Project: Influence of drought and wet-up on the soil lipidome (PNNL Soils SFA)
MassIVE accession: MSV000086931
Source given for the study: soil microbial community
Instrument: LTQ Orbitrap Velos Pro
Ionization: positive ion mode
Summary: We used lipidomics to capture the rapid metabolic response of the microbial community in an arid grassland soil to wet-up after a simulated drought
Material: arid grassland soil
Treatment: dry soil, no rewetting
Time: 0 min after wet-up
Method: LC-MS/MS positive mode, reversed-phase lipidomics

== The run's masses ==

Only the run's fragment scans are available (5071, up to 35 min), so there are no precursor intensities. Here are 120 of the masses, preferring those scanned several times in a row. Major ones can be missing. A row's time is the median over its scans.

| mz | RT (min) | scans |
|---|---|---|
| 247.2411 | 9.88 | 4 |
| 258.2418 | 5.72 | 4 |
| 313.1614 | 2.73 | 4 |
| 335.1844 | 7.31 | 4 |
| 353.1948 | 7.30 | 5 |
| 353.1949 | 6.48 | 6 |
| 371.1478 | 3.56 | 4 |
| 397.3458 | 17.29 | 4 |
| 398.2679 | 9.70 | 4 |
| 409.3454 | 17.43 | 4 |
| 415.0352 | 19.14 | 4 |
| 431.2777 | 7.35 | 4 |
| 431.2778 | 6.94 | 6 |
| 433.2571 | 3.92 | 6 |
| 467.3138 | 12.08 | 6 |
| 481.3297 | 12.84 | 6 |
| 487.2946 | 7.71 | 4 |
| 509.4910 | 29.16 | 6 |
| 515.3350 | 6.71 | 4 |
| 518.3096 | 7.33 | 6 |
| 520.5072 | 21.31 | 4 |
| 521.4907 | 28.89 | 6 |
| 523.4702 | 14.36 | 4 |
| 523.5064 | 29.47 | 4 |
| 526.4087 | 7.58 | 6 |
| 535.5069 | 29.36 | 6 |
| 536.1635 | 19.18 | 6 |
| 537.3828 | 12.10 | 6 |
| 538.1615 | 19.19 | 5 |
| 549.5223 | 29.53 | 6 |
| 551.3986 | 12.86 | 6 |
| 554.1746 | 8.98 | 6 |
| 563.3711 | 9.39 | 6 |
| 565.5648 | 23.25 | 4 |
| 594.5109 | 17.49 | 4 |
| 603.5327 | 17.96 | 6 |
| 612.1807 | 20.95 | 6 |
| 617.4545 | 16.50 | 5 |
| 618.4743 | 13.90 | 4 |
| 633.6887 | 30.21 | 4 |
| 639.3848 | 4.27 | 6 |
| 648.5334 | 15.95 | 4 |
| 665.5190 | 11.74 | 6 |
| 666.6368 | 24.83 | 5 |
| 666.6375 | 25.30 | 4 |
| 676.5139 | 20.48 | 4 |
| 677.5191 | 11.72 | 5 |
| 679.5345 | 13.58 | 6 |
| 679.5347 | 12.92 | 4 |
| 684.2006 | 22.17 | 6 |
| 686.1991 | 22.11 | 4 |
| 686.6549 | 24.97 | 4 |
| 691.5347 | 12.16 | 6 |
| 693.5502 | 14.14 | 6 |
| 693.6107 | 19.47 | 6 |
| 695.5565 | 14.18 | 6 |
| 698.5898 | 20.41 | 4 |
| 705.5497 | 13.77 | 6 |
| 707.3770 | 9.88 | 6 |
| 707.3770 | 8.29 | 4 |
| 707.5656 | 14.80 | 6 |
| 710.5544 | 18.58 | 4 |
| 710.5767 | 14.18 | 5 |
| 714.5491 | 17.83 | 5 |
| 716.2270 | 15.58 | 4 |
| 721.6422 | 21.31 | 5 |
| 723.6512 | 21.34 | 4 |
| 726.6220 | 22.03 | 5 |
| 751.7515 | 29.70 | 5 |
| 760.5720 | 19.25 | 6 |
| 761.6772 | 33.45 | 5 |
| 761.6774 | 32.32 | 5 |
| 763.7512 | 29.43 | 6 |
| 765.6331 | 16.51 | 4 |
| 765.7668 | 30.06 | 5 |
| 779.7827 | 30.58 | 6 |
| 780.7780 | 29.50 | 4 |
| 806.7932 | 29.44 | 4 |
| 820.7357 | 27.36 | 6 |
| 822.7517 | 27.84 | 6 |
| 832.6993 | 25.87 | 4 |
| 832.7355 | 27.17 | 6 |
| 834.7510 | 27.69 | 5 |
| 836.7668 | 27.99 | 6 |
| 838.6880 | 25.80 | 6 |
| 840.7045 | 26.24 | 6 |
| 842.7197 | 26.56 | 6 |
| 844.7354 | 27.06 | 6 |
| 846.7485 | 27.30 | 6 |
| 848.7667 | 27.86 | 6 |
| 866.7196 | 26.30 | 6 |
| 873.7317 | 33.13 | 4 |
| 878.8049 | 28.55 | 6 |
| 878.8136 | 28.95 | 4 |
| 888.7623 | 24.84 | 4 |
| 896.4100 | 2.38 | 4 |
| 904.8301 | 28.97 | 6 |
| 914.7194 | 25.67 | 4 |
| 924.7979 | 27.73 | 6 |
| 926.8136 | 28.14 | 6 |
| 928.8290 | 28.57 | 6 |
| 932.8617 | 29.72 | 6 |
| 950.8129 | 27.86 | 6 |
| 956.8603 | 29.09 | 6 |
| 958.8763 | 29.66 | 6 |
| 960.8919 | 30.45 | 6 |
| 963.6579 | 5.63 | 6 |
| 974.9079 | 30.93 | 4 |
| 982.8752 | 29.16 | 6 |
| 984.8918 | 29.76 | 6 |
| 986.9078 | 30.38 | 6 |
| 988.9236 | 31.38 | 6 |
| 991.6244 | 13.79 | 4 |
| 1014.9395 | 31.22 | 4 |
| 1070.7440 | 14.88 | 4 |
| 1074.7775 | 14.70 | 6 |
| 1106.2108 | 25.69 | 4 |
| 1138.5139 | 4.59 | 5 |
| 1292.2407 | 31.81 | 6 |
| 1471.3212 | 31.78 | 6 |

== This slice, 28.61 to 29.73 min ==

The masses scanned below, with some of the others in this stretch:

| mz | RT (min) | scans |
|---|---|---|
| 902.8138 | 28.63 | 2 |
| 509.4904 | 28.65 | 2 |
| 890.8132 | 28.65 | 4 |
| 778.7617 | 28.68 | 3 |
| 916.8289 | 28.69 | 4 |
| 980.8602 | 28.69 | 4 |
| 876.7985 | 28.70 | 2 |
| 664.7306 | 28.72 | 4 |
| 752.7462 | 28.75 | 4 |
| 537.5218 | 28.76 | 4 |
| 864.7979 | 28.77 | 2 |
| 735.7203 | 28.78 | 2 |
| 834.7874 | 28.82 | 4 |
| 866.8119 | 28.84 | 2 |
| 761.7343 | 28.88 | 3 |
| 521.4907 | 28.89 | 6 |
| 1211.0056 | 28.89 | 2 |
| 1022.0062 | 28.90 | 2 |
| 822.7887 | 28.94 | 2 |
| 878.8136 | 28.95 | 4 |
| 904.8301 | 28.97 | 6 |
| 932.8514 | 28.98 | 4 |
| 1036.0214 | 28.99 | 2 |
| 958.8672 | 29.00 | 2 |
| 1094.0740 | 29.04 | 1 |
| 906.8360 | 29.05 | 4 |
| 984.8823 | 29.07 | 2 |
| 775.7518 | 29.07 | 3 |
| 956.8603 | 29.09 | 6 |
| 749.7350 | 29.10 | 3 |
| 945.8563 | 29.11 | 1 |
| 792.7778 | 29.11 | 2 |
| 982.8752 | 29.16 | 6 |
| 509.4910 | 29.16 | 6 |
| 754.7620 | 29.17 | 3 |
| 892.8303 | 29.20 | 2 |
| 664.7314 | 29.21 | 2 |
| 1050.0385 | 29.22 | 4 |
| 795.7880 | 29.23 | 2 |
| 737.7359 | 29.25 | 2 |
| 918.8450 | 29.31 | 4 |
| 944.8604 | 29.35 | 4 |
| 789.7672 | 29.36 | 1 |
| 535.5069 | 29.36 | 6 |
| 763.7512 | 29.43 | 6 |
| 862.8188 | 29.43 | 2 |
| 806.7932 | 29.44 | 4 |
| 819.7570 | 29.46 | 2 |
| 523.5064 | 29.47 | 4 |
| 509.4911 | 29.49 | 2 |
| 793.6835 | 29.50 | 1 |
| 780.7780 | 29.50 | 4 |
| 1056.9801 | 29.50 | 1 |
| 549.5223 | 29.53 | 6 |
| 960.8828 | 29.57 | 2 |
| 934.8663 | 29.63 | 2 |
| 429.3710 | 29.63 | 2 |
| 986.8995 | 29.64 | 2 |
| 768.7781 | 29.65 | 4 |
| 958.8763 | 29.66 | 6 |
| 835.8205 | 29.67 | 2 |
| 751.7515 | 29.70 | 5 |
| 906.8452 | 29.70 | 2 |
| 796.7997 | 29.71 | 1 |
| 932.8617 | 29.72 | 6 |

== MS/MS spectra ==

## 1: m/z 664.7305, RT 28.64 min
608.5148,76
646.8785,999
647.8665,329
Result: Likely inorganic or metal-containing ion. A better scan would help confirm this.

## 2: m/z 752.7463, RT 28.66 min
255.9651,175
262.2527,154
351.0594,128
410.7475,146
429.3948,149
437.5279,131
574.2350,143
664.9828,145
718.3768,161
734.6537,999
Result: Ion formula probably C48H98NO4+. A better scan would help confirm this.

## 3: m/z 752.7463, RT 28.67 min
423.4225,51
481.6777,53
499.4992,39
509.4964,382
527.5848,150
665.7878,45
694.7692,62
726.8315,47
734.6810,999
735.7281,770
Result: Ion formula probably C48H98NO4+.

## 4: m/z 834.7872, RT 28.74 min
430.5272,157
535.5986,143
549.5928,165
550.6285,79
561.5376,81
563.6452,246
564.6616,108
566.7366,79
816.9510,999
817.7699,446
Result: Ion formula probably C53H104NO5+.

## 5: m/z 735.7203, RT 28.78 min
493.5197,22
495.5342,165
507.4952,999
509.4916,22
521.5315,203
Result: Ion formula probably C48H95O4+. A better scan would help confirm this. Much of the strong signal is not assigned to this ion.

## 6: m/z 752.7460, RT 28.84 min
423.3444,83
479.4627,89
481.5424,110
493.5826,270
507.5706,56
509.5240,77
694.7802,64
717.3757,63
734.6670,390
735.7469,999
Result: A weak lead: Cer 48:0;O3, C48H97NO4, [M+H]+.

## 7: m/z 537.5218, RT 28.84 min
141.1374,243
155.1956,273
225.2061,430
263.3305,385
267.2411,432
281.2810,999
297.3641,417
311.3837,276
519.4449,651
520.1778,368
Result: Ion formula probably C35H69O3+. A better scan would help confirm this.

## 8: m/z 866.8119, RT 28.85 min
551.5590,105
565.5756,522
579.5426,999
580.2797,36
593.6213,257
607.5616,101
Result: Ion formula probably C54H108NO6+.

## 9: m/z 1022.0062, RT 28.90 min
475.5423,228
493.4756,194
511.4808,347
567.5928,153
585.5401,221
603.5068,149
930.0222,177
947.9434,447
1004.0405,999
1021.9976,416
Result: Ion formula probably C66H133O6+. A better scan would help confirm this. Much of the strong signal is not assigned to this ion.

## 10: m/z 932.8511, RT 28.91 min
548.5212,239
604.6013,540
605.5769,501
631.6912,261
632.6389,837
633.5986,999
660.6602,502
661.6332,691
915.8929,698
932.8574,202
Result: Ion formula C59H112NO6+; adduct and structure open. What was isolated is the M+2 isotope of that ion.

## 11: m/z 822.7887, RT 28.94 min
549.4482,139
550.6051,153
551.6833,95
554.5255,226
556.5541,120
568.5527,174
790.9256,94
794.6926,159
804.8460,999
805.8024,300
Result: Ion formula probably C52H104NO5+.

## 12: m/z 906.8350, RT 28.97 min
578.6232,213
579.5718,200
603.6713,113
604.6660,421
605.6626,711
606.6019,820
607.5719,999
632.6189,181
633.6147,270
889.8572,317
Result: Ion formula probably C57H110NO6+. What was isolated is the M+2 isotope of that ion.

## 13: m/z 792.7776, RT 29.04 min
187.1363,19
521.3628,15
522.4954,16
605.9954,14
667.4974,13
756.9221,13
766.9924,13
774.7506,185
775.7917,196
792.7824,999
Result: Ion formula probably C51H102NO4+. A better scan would help confirm this.

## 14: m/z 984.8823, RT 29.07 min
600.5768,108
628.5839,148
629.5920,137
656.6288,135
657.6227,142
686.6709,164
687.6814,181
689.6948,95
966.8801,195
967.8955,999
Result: Ion formula probably C63H116NO6+. What was isolated is the M+2 isotope of that ion.

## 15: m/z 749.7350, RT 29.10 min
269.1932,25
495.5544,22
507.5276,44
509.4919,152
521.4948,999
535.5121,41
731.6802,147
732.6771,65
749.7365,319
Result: Ion formula probably C49H97O4+. A better scan would help confirm this.

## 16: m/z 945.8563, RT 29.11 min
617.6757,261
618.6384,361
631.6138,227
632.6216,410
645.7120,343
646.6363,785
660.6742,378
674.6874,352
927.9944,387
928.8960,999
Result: Ion formula probably C59H113N2O6+. Another ion of the same compound would help confirm this.
Peak assignments:
- m/z 631.6138 C41H79N2O2+

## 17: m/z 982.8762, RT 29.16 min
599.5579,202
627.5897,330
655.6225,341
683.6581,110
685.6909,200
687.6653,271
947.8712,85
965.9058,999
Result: Ion formula probably C63H116NO6+.
Peak assignments:
- m/z 599.5579 C37H75O5+
- m/z 627.5897 C39H79O5+
- m/z 655.6225 C41H83O5+
- m/z 683.6581 C46H85NO2+•

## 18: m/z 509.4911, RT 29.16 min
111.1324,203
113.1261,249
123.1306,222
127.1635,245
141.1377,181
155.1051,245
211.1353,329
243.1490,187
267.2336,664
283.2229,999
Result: Ion formula probably C33H65O3+. A better scan would help confirm this. Much of the strong signal is not assigned to this ion.

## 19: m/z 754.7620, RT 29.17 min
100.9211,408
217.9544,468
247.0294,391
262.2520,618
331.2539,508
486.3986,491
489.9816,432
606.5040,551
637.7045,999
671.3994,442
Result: Ion formula probably C48H100NO4+. A better scan would help confirm this.

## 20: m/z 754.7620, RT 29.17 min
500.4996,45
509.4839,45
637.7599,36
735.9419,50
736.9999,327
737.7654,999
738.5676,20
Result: Ion formula probably C48H100NO4+. Another ion of the same compound would help confirm this.

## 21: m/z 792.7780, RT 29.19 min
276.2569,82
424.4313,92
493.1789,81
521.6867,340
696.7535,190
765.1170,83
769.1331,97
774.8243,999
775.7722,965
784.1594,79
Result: Ion formula probably C51H102NO4+. A better scan would help confirm this.

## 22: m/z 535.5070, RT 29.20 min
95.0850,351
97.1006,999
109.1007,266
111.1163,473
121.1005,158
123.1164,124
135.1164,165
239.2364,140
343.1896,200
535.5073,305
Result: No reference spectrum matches. Candidate ion formulas, none certain: C35H67O3+ 0.88. If C35H67O3+: fragments: 239.2364 C16H31O+, 135.1164 C10H15+, 123.1164 C9H15+, 121.1005 C9H13+, 111.1163 C8H15+, 109.1007 C8H13+, 97.1006 C7H13+, 95.0850 C7H11+.

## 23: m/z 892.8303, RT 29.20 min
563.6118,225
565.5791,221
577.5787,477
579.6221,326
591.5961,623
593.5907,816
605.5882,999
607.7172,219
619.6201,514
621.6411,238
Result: Ion formula probably C56H110NO6+.

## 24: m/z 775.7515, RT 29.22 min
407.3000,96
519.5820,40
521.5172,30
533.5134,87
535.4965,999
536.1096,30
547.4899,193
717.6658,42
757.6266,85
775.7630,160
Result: Ion formula probably C51H99O4+. Another ion of the same compound would help confirm this. Much of the strong signal is not assigned to this ion.

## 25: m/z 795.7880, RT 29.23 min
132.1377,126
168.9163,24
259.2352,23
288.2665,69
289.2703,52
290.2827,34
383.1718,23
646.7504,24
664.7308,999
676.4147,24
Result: Ion formula probably C50H103N2O4+. Another ion of the same compound would help confirm this.
Peak assignments:
- m/z 132.1377 C7H18NO+
- m/z 288.2665 C20H34N+
- m/z 664.7308 C45H94NO+

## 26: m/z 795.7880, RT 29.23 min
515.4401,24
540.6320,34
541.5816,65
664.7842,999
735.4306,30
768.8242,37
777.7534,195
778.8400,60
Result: Ion formula probably C50H103N2O4+. Another ion of the same compound would help confirm this.

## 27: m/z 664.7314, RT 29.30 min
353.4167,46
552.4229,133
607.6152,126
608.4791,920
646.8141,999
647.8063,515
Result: Likely inorganic or metal-containing ion. A better scan would help confirm this.

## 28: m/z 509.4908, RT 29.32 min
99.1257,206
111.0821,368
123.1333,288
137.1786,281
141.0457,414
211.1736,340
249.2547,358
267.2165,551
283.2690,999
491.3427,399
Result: Ion formula probably C33H65O3+. A better scan would help confirm this. Much of the strong signal is not assigned to this ion.

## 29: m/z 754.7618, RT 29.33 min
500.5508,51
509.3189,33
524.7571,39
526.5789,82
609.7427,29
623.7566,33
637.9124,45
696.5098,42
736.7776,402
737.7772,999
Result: Ion formula probably C48H100NO4+. A better scan would help confirm this.

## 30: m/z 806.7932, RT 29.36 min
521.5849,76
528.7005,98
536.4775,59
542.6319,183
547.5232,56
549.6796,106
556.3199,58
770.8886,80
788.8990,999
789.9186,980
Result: Ion formula probably C52H104NO4+. A better scan would help confirm this.

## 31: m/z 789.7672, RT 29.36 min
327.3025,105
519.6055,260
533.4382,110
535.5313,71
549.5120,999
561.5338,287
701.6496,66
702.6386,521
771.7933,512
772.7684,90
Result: Ion formula probably C52H101O4+. Another ion of the same compound would help confirm this. Much of the strong signal is not assigned to this ion.

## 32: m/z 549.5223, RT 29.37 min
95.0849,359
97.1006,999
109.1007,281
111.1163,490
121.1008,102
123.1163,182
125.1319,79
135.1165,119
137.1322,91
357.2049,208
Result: Ion formula probably C36H69O3+.
Peak assignments:
- m/z 95.0849 C7H11+
- m/z 97.1006 C7H13+
- m/z 109.1007 C8H13+
- m/z 111.1163 C8H15+
- m/z 121.1008 C9H13+
- m/z 123.1163 C9H15+
- m/z 125.1319 C9H17+
- m/z 135.1165 C10H15+
- m/z 137.1322 C10H17+

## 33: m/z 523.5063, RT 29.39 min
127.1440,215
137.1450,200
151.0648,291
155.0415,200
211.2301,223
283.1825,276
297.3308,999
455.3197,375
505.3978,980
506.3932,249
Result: Ion formula probably C34H67O3+. A better scan would help confirm this.

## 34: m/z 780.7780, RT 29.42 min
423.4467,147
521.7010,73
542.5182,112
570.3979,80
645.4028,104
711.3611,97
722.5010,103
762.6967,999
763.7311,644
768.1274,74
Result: Ion formula probably C50H102NO4+. A better scan would help confirm this.

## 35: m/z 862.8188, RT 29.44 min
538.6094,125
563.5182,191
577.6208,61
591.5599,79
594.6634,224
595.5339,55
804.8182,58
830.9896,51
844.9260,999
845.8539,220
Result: Ion formula probably C55H108NO5+. A better scan would help confirm this.

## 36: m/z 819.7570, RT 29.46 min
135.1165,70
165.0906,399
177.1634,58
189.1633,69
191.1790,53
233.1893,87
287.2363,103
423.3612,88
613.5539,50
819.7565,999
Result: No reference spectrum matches. No formula scored well. By mass alone: 135.1165 C10H15+.

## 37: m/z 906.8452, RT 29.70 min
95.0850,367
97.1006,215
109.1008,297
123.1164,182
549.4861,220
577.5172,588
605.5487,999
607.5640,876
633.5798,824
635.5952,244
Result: Lipid: TG 54:1 (C57H108O6, [M+NH4]+).
Peak assignments:
- m/z 95.0850 C7H11+
- m/z 97.1006 C7H13+
- m/z 109.1008 C8H13+
- m/z 123.1164 C9H15+
- m/z 549.4861 C35H65O4+
- m/z 577.5172 C37H69O4+
- m/z 605.5487 C39H73O4+
- m/z 607.5640 C39H75O4+
- m/z 633.5798 C41H77O4+
- m/z 635.5952 C41H79O4+

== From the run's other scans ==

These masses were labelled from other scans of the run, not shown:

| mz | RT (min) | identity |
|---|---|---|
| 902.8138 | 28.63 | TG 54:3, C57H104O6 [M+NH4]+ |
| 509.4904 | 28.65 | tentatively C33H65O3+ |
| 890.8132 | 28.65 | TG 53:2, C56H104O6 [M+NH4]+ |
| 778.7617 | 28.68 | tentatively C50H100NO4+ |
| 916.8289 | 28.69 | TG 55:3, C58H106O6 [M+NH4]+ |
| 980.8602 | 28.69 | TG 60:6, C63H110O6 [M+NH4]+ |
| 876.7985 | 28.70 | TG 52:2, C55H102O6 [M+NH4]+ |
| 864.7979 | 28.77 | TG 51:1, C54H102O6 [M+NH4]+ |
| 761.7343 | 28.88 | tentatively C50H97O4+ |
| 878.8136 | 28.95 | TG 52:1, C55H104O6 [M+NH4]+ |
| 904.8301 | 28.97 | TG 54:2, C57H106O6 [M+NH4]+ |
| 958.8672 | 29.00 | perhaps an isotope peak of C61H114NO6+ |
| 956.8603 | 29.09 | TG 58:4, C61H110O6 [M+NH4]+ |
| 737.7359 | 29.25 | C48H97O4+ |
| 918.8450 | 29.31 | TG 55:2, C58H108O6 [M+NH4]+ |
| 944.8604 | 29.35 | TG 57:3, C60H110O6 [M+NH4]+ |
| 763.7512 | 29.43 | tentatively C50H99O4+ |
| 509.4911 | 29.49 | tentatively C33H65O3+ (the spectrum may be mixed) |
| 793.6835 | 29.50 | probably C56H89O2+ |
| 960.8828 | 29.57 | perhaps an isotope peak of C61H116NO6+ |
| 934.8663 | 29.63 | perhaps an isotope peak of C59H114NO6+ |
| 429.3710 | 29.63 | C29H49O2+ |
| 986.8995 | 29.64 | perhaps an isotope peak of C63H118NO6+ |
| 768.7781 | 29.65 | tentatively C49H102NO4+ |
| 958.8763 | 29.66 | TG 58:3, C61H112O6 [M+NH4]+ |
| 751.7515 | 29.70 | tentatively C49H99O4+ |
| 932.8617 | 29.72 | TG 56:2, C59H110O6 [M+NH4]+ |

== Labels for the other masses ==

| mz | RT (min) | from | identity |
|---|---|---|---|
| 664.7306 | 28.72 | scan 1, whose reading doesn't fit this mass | unassigned |
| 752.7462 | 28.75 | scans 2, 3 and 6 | tentatively Cer 48:0;O3, C48H97NO4 [M+H]+ |
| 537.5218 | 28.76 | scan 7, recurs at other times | tentatively C35H69O3+ (perhaps background, or a peak's tail) |
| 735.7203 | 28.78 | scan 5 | tentatively C48H95O4+ (the spectrum may be mixed) |
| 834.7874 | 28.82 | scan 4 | tentatively C53H104NO5+ |
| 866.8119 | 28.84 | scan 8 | tentatively C54H108NO6+ |
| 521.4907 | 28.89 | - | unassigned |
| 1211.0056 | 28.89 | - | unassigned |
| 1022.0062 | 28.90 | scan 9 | tentatively C66H133O6+ (the spectrum may be mixed) |
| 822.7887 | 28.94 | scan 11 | tentatively C52H104NO5+ |
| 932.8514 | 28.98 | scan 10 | perhaps an isotope peak of C59H112NO6+ |
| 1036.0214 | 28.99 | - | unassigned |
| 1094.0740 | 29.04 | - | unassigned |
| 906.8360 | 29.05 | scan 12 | perhaps an isotope peak of C57H110NO6+ |
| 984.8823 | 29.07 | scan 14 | perhaps an isotope peak of C63H116NO6+ |
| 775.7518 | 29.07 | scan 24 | tentatively C51H99O4+ (the spectrum may be mixed) |
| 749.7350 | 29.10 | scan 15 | tentatively C49H97O4+ |
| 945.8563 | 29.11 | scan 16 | tentatively C59H113N2O6+ |
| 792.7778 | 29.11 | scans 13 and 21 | tentatively C51H102NO4+ |
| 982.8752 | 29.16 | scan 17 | tentatively C63H116NO6+ |
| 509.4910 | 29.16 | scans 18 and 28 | tentatively C33H65O3+ (the spectrum may be mixed) |
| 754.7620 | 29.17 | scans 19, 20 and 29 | tentatively C48H100NO4+ |
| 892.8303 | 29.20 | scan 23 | tentatively C56H110NO6+ |
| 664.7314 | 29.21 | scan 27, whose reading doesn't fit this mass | unassigned |
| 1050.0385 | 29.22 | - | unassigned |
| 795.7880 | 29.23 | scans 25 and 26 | tentatively C50H103N2O4+ |
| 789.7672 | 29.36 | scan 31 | tentatively C52H101O4+ (the spectrum may be mixed) |
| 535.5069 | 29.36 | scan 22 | unassigned |
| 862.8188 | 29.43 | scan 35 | tentatively C55H108NO5+ |
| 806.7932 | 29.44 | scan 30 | tentatively C52H104NO4+ |
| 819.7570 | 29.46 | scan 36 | unassigned |
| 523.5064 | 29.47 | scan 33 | tentatively C34H67O3+ |
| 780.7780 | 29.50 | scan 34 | tentatively C50H102NO4+ |
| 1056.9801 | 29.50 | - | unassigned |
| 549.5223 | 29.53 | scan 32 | tentatively C36H69O3+ |
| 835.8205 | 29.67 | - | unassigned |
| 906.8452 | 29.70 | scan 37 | TG 54:1, C57H108O6 [M+NH4]+ |
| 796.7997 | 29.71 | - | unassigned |